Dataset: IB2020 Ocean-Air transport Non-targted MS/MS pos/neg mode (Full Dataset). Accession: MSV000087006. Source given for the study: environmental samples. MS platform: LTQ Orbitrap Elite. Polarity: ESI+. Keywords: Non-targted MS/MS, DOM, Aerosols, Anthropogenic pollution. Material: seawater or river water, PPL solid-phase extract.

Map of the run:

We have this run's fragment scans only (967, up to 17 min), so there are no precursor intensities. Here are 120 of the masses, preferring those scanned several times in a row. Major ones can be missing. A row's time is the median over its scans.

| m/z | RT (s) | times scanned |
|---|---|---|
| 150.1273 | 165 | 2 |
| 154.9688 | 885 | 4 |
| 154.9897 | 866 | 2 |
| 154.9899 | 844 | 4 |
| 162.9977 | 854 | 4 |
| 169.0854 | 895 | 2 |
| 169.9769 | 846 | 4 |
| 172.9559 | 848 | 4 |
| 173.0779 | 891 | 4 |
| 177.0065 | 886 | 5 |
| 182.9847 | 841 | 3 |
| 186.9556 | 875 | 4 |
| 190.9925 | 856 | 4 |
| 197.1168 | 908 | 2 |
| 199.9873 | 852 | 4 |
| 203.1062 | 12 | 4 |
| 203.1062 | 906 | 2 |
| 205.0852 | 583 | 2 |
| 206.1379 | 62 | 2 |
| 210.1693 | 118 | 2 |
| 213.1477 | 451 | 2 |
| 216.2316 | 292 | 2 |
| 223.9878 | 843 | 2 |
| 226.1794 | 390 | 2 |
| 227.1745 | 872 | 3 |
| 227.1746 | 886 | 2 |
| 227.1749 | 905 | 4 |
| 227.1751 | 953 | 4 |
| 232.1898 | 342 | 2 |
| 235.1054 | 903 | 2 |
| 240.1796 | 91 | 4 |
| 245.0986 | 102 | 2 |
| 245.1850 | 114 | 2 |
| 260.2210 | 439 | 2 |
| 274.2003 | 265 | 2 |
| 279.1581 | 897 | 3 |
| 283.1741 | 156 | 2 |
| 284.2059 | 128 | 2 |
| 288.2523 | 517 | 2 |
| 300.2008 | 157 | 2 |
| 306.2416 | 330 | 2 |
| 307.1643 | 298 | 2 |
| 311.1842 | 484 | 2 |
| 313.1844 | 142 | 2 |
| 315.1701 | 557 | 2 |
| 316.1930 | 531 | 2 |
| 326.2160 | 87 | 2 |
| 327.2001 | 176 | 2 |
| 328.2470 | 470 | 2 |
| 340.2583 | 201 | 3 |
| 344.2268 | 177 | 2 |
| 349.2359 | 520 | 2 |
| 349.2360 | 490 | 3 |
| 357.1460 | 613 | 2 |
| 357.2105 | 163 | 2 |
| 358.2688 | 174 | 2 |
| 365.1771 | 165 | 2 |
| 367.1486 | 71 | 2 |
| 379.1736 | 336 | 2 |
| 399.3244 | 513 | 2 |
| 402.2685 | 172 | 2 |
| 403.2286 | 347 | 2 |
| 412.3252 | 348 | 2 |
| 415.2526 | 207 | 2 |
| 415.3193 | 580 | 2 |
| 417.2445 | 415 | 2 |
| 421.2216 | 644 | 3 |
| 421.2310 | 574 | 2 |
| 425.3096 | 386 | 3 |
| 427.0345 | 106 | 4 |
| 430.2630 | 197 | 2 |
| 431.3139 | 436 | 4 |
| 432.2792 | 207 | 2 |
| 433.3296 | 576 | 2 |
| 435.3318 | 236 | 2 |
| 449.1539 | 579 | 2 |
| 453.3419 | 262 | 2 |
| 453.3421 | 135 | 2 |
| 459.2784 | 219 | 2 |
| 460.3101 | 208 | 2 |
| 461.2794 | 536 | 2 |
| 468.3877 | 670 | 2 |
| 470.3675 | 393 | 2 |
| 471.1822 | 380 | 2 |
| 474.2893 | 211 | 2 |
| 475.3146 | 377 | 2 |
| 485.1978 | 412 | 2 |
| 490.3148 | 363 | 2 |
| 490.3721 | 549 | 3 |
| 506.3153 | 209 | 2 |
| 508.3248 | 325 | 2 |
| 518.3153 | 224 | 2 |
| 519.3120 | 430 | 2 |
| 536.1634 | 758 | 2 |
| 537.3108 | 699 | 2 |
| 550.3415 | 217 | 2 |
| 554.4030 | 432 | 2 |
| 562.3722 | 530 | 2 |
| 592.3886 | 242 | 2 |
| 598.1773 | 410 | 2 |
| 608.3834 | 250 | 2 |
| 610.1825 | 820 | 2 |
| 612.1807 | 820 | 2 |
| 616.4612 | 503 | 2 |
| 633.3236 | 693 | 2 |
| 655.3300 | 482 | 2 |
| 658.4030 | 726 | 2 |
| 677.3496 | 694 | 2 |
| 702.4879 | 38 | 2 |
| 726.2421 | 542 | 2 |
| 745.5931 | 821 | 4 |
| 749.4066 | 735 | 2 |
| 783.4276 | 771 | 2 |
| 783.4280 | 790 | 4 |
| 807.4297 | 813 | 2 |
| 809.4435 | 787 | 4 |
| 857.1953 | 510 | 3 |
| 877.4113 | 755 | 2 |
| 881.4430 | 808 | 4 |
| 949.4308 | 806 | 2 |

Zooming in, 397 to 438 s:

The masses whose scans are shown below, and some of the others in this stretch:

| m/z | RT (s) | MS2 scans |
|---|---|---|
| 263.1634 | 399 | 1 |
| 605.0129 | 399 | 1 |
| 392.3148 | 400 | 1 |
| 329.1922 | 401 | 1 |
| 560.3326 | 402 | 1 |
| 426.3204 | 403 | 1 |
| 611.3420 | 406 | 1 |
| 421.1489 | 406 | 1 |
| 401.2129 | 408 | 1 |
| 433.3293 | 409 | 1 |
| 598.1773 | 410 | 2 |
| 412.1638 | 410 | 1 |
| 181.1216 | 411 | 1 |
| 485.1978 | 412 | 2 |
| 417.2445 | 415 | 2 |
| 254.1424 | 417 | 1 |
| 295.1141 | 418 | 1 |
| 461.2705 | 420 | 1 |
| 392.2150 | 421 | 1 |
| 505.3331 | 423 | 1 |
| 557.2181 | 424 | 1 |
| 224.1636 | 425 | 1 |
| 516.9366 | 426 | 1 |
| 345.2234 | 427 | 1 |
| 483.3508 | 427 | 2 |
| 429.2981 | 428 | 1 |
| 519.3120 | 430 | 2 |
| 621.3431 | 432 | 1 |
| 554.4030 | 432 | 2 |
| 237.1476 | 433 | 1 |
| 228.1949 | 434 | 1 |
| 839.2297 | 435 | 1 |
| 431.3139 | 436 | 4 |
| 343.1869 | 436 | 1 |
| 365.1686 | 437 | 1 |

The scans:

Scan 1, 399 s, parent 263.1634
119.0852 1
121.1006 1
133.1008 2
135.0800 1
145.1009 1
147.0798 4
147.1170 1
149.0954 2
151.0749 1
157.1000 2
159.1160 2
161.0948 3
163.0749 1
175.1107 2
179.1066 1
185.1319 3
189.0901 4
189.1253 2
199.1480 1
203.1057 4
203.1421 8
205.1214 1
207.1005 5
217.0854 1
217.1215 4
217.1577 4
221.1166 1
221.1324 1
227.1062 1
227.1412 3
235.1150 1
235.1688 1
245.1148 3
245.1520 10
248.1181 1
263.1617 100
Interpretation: C16H23O3+; most likely C16H22O3 as [M+H]+. No structure assigned.
Annotated peaks:
- 119.0852: C9H11+
- 121.1006: C9H13+
- 133.1008: C10H13+
- 135.0800: C9H11O+
- 145.1009: C11H13+
- 147.0798: C10H11O+
- 149.0954: C10H13O+
- 151.0749: C9H11O2+
- 157.1000: C12H13+
- 159.1160: C12H15+
- 161.0948: C11H13O+
- 163.0749: C10H11O2+
- 175.1107: C12H15O+ (C4H8O2 lost)
- 185.1319: C14H17+ (C2H6O3 lost)
- 189.0901: C12H13O2+ (C4H10O lost)
- 203.1057: C13H15O2+ (C3H8O lost)
- 203.1421: C14H19O+ (C2H4O2 lost)
- 205.1214: C13H17O2+ (C3H6O lost)
- 207.1005: C12H15O3+ (C4H8 lost)
- 217.1215: C14H17O2+ (C2H6O lost)
- 217.1577: C15H21O+ (CH2O2 lost)
- 221.1166: C13H17O3+ (C3H6 lost)
- 227.1412: C16H19O+ (2 H2O lost)
- 235.1688: C15H23O2+ (CO lost)
- 245.1520: C16H21O2+ (H2O lost)
- 263.1617: precursor

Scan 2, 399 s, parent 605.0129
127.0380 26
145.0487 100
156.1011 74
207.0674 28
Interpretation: Fragments with one fitting formula: 156.1011 C8H14NO2+, 145.0487 C6H9O4+, 127.0380 C6H7O3+.

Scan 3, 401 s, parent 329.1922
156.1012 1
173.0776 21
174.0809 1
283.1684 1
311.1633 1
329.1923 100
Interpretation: Ion formula probably C15H30NaO6+.
Annotated peaks:
- 173.0776: C6H14NaO4+
- 329.1923: precursor

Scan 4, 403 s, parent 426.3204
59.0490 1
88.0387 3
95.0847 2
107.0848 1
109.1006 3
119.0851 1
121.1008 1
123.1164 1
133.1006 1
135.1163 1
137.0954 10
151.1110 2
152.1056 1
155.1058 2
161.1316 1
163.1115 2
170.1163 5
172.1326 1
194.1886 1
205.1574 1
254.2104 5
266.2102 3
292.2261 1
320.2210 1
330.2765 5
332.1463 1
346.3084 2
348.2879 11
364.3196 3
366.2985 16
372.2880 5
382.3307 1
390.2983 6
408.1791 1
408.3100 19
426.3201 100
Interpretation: C24H44NO5+; most likely C24H43NO5 as [M+H]+. No structure assigned.
Annotated peaks:
- 59.0490: C3H7O+
- 88.0387: C3H6NO2+
- 95.0847: C7H11+
- 107.0848: C8H11+
- 109.1006: C8H13+
- 119.0851: C9H11+
- 121.1008: C9H13+
- 123.1164: C9H15+
- 133.1006: C10H13+
- 135.1163: C10H15+
- 137.0954: C9H13O+
- 151.1110: C10H15O+
- 152.1056: C9H14NO+
- 155.1058: C9H15O2+
- 161.1316: C12H17+
- 163.1115: C11H15O+
- 170.1163: C9H16NO2+
- 172.1326: C9H18NO2+
- 194.1886: C13H24N+
- 205.1574: C14H21O+
- 254.2104: C15H28NO2+
- 266.2102: C16H28NO2+
- 292.2261: C18H30NO2+
- 330.2765: C22H36NO+
- 346.3084: C23H40NO+ (CH4O4 lost)
- 348.2879: C22H38NO2+ (C2H6O3 lost)
- 364.3196: C23H42NO2+ (CH2O3 lost)
- 366.2985: C22H40NO3+ (C2H4O2 lost)
- 372.2880: C24H38NO2+ (3 H2O lost)
- 390.2983: C24H40NO3+ (2 H2O lost)
- 426.3201: precursor

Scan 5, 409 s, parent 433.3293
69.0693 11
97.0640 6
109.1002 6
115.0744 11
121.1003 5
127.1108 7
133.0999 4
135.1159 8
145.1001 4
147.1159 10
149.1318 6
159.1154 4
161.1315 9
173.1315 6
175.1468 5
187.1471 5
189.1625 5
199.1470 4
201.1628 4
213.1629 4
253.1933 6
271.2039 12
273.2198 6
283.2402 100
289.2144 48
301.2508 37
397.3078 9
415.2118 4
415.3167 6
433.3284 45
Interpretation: Ion formula C27H45O4+; adduct and structure open.
Annotated peaks:
- 69.0693: C5H9+
- 97.0640: C6H9O+
- 109.1002: C8H13+
- 115.0744: C6H11O2+
- 121.1003: C9H13+
- 127.1108: C8H15O+
- 133.0999: C10H13+
- 135.1159: C10H15+
- 145.1001: C11H13+
- 147.1159: C11H15+
- 149.1318: C11H17+
- 161.1315: C12H17+
- 173.1315: C13H17+
- 175.1468: C13H19+
- 187.1471: C14H19+
- 189.1625: C14H21+
- 199.1470: C15H19+
- 271.2039: C19H27O+
- 273.2198: C19H29O+
- 283.2402: C21H31+
- 289.2144: C19H29O2+
- 301.2508: C21H33O+
- 397.3078: C27H41O2+ (2 H2O lost)
- 433.3284: precursor

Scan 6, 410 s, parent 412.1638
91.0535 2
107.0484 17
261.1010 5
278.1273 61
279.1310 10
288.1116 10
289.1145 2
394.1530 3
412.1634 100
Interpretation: [M+H]+, C25H21N3O3, OC(Cc1ccc(O)cc1)=Nc1ncc(-c2ccc(O)cc2)nc1Cc1ccccc1, Coelenteramide [level 2]. Compound class: Benzenoids / Benzene and substituted derivatives.
Annotated peaks:
- 91.0535: C7H7+ benzyl/tropylium
- 107.0484: C7H7O+ hydroxybenzyl
- 261.1010: C17H13N2O+ from *c1ncc(-c2ccc(O)cc2)nc1Cc1ccccc1
- 278.1273: C17H16N3O+
- 288.1116: C18H14N3O+
- 394.1530: C25H20N3O2+ (H2O lost)
- 412.1634: precursor

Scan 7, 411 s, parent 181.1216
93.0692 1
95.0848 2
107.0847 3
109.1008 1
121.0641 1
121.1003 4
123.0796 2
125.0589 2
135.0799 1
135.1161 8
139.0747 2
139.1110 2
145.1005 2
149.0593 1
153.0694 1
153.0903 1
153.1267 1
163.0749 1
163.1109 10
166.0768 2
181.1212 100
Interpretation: [M+H]+ of C11H16O2. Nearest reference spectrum Dihydroactinidiolide, CC1(C)CCCC2(C)OC(=O)C=C12; the fit is partial, so an isomer is as likely. Class: Organoheterocyclic compounds > Benzofurans.
Annotated peaks:
- 93.0692: C7H9+ (C4H8O2 lost)
- 95.0848: C7H11+ (C4H6O2 lost)
- 107.0847: C8H11+ (C3H6O2 lost)
- 109.1008: C8H13+ (C3H4O2 lost)
- 121.1003: C9H13+ (C2H4O2 lost)
- 123.0796: C8H11O+ (C3H6O lost)
- 125.0589: C7H9O2+ (C4H8 lost)
- 135.1161: C10H15+ (CH2O2 lost)
- 139.0747: C8H11O2+ (C3H6 lost)
- 145.1005: C11H13+ (2 H2O lost)
- 153.1267: C10H17O+ (CO lost)
- 163.1109: C11H15O+ (H2O lost)
- 181.1212: precursor

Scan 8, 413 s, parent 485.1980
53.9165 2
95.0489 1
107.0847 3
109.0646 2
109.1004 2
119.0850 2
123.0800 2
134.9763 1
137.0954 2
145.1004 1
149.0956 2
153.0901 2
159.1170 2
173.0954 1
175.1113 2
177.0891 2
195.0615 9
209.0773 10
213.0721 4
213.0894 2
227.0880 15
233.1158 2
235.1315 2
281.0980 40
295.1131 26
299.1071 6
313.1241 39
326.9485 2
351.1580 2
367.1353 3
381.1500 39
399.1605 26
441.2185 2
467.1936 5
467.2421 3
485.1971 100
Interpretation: C21H34NaO11+; most likely C21H34O11 as [M+Na]+. No structure assigned. Class: Carboxylic acids and derivatives.
Annotated peaks:
- 107.0847: C8H11+
- 109.0646: C7H9O+
- 109.1004: C8H13+
- 119.0850: C9H11+
- 137.0954: C9H13O+
- 149.0956: C10H13O+
- 153.0901: C9H13O2+
- 175.1113: C12H15O+
- 177.0891: C11H13O2+
- 195.0615: C8H12NaO4+
- 209.0773: C9H14NaO4+
- 213.0721: C8H14NaO5+
- 213.0894: C14H13O2+
- 227.0880: C9H16NaO5+
- 233.1158: C14H17O3+
- 235.1315: C14H19O3+
- 281.0980: C12H18NaO6+
- 295.1131: C13H20NaO6+
- 313.1241: C13H22NaO7+
- 381.1500: C17H26NaO8+
- 399.1605: C17H28NaO9+ (C4H6O2 lost)
- 485.1971: precursor
Chance of each structure for C21H34O11 [M+Na]+:
- COC(=O)CC(C)OC(=O)CC(C)OC(=O)CC(C)OC(=O)CC(C)OC(=O)CC(C)O (in silico) 0.20
- none of these 0.80

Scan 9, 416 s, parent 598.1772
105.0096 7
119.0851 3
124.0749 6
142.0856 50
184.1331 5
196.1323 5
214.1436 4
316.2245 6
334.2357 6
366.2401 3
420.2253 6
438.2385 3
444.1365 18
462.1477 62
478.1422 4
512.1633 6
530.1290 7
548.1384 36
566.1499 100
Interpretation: Neutral losses: CH4O to 566.1499. Fragments with one fitting formula: 142.0856 C7H12NO2+, 124.0749 C7H10NO+.

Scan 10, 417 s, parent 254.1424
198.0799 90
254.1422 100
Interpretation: [M+H]+ of C11H19N5S, probably Irgarol, CSc1nc(NC2CC2)nc(NC(C)(C)C)n1. A better scan would help confirm this.
Annotated peaks:
- 198.0799: C7H12N5S+ from *Nc1nc(NC2CC2)nc(SC)n1
- 254.1422: precursor
Chance of each structure for C11H19N5S [M+H]+:
- Irgarol, CSc1nc(NC2CC2)nc(NC(C)(C)C)n1 0.87
- none of these 0.13

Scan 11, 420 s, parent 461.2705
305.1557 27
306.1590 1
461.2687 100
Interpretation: C21H42NaO9+; most likely C21H42O9 as [M+Na]+. No structure assigned. Another ion of the same compound would help confirm this.
Annotated peaks:
- 305.1557: C12H26NaO7+
- 461.2687: precursor

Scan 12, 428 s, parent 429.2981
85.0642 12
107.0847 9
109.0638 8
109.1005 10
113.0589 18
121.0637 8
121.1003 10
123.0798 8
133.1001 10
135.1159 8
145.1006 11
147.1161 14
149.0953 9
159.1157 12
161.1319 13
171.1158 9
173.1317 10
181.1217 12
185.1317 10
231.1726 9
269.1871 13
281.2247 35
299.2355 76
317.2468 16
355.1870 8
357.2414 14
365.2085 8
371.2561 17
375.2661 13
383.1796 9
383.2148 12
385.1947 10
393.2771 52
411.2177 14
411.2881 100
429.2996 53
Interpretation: Ion formula C27H41O4+; adduct and structure open.
Annotated peaks:
- 85.0642: C5H9O+
- 107.0847: C8H11+
- 109.0638: C7H9O+
- 109.1005: C8H13+
- 113.0589: C6H9O2+
- 121.0637: C8H9O+
- 121.1003: C9H13+
- 123.0798: C8H11O+
- 133.1001: C10H13+
- 135.1159: C10H15+
- 145.1006: C11H13+
- 147.1161: C11H15+
- 149.0953: C10H13O+
- 159.1157: C12H15+
- 161.1319: C12H17+
- 171.1158: C13H15+
- 173.1317: C13H17+
- 181.1217: C11H17O2+
- 185.1317: C14H17+
- 231.1726: C16H23O+
- 281.2247: C21H29+
- 299.2355: C21H31O+
- 371.2561: C24H35O3+ (C3H6O lost)
- 375.2661: C27H35O+ (3 H2O lost)
- 393.2771: C27H37O2+ (2 H2O lost)
- 411.2881: C27H39O3+ (H2O lost)
- 429.2996: precursor

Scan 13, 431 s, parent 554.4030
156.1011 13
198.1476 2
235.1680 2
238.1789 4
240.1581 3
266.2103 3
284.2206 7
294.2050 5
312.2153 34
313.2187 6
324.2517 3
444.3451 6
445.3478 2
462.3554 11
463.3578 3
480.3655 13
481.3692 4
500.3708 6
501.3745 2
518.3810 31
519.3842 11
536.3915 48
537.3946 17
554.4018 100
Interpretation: C31H56NO7+; most likely C31H55NO7 as [M+H]+. No structure assigned.
Annotated peaks:
- 156.1011: C8H14NO2+
- 238.1789: C14H24NO2+
- 240.1581: C13H22NO3+
- 266.2103: C16H28NO2+
- 284.2206: C16H30NO3+
- 294.2050: C17H28NO3+
- 312.2153: C17H30NO4+
- 324.2517: C19H34NO3+
- 444.3451: C28H46NO3+
- 462.3554: C28H48NO4+ (C3H8O3 lost)
- 480.3655: C28H50NO5+ (C3H6O2 lost)
- 500.3708: C31H50NO4+ (3 H2O lost)
- 518.3810: C31H52NO5+ (2 H2O lost)
- 536.3915: C31H54NO6+ (H2O lost)
- 554.4018: precursor

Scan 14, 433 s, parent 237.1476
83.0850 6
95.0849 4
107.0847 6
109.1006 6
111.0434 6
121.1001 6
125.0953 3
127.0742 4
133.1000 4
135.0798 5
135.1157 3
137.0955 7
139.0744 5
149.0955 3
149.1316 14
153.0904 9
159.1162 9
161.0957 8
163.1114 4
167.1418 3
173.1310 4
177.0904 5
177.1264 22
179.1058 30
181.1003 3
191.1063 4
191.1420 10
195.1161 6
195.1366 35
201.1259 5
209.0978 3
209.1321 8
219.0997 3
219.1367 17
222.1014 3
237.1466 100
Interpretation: Ion formula C14H21O3+; adduct and structure open.
Annotated peaks:
- 83.0850: C6H11+
- 95.0849: C7H11+
- 107.0847: C8H11+
- 109.1006: C8H13+
- 111.0434: C6H7O2+
- 121.1001: C9H13+
- 125.0953: C8H13O+
- 127.0742: C7H11O2+
- 133.1000: C10H13+
- 135.0798: C9H11O+
- 135.1157: C10H15+
- 137.0955: C9H13O+
- 139.0744: C8H11O2+ (C6H10O lost)
- 149.0955: C10H13O+ (C4H8O2 lost)
- 149.1316: C11H17+ (C3H4O3 lost)
- 153.0904: C9H13O2+ (C5H8O lost)
- 159.1162: C12H15+ (C2H6O3 lost)
- 161.0957: C11H13O+ (C3H8O2 lost)
- 163.1114: C11H15O+ (C3H6O2 lost)
- 167.1418: C11H19O+ (C3H2O2 lost)
- 173.1310: C13H17+ (CH2O2 + H2O lost)
- 177.0904: C11H13O2+ (C3H8O lost)
- 177.1264: C12H17O+ (C2H4O2 lost)
- 179.1058: C11H15O2+ (C3H6O lost)
- 191.1063: C12H15O2+ (C2H6O lost)
- 191.1420: C13H19O+ (CH2O2 lost)
- 195.1366: C12H19O2+ (C2H2O lost)
- 201.1259: C14H17O+ (2 H2O lost)
- 219.1367: C14H19O2+ (H2O lost)
- 237.1466: precursor

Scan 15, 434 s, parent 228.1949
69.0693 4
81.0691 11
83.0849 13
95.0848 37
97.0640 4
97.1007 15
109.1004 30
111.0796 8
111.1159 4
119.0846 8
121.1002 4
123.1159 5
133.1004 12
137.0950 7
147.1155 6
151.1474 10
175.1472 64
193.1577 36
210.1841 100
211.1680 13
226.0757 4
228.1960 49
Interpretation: Ion formula C13H26NO2+; adduct and structure open. Class: Fatty Acyls.
Annotated peaks:
- 69.0693: C5H9+
- 81.0691: C6H9+
- 83.0849: C6H11+
- 95.0848: C7H11+
- 97.0640: C6H9O+
- 97.1007: C7H13+
- 109.1004: C8H13+
- 111.0796: C7H11O+
- 111.1159: C8H15+
- 119.0846: C9H11+
- 121.1002: C9H13+
- 123.1159: C9H15+
- 133.1004: C10H13+
- 147.1155: C11H15+
- 151.1474: C11H19+ (C2H7NO2 lost)
- 175.1472: C13H19+ (2 H2O + NH3 lost)
- 193.1577: C13H21O+ (H2O + NH3 lost)
- 210.1841: C13H24NO+ (H2O lost)
- 211.1680: C13H23O2+ (NH3 lost)
- 228.1960: precursor

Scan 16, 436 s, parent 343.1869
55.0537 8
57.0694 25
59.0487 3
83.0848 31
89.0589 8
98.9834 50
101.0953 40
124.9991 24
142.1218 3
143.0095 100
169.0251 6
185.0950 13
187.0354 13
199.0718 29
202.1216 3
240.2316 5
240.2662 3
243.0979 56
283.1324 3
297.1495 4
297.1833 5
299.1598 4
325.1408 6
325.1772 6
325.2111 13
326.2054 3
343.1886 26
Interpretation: C14H32O7P+; most likely C14H31O7P as [M+H]+. No structure assigned. Class: Organic phosphoric acids and derivatives.
Annotated peaks:
- 55.0537: C4H7+
- 57.0694: C4H9+
- 83.0848: C6H11+
- 89.0589: C4H9O2+
- 98.9834: H4O4P+
- 101.0953: C6H13O+
- 124.9991: C2H6O4P+
- 143.0095: C2H8O5P+
- 169.0251: C4H10O5P+
- 185.0950: C13H13O+
- 187.0354: C4H12O6P+
- 199.0718: C6H16O5P+
- 243.0979: C8H20O6P+
- 343.1886: precursor

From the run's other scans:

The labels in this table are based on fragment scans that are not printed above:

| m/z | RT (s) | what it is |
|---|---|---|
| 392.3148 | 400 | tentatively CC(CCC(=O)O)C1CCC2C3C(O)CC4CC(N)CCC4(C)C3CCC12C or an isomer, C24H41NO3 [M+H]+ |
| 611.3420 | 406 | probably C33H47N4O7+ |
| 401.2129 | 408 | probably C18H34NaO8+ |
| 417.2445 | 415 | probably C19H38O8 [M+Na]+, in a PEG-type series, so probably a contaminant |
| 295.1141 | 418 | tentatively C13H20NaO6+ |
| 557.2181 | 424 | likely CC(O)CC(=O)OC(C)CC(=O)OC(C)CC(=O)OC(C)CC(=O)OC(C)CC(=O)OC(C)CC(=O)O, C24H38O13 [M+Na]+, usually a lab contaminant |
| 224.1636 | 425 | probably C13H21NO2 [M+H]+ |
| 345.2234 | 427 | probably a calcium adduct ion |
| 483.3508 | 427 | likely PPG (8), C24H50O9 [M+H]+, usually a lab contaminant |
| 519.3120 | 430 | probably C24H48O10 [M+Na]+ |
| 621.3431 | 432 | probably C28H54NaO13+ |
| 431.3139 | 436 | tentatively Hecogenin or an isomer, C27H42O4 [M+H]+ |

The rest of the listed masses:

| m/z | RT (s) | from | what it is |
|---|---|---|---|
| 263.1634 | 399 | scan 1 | probably C16H22O3 [M+H]+ |
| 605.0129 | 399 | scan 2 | unassigned |
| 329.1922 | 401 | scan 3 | tentatively C15H30NaO6+, in a PEG-type series, so probably a contaminant |
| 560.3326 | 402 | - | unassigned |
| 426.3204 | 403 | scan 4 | probably C24H43NO5 [M+H]+ |
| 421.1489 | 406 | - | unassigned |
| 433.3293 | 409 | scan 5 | C27H45O4+ |
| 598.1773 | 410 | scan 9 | unassigned |
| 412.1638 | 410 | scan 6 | putatively Coelenteramide, C25H21N3O3 [M+H]+ |
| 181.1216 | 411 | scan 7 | tentatively Dihydroactinidiolide or an isomer, C11H16O2 [M+H]+ |
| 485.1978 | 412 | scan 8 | probably C21H34O11 [M+Na]+ |
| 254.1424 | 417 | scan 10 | likely Irgarol, C11H19N5S [M+H]+ |
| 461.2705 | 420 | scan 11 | probably C21H42O9 [M+Na]+, in a PEG-type series, so probably a contaminant |
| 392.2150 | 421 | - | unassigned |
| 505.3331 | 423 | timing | probably [M+Na]+ of the molecule that gives 483.3508 (likely PPG (8)), usually a lab contaminant |
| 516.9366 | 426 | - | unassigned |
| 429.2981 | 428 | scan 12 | C27H41O4+ |
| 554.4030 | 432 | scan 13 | probably C31H55NO7 [M+H]+ |
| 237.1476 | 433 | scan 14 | C14H21O3+ |
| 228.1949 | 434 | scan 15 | C13H26NO2+ |
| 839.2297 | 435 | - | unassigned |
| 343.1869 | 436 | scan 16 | probably C14H31O7P [M+H]+ |
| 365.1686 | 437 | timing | probably [M+Na]+ of the molecule that gives 343.1869 (C14H31O7P) |

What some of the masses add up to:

- At 427 s, 2 masses probably come from one molecule, likely PPG (8) (C24H50O9), usually a lab contaminant: 483.3508 [M+H]+ and 505.3331 [M+Na]+.
- At 436 s, 2 masses probably come from one molecule, C14H31O7P: 343.1869 [M+H]+ and 365.1686 [M+Na]+.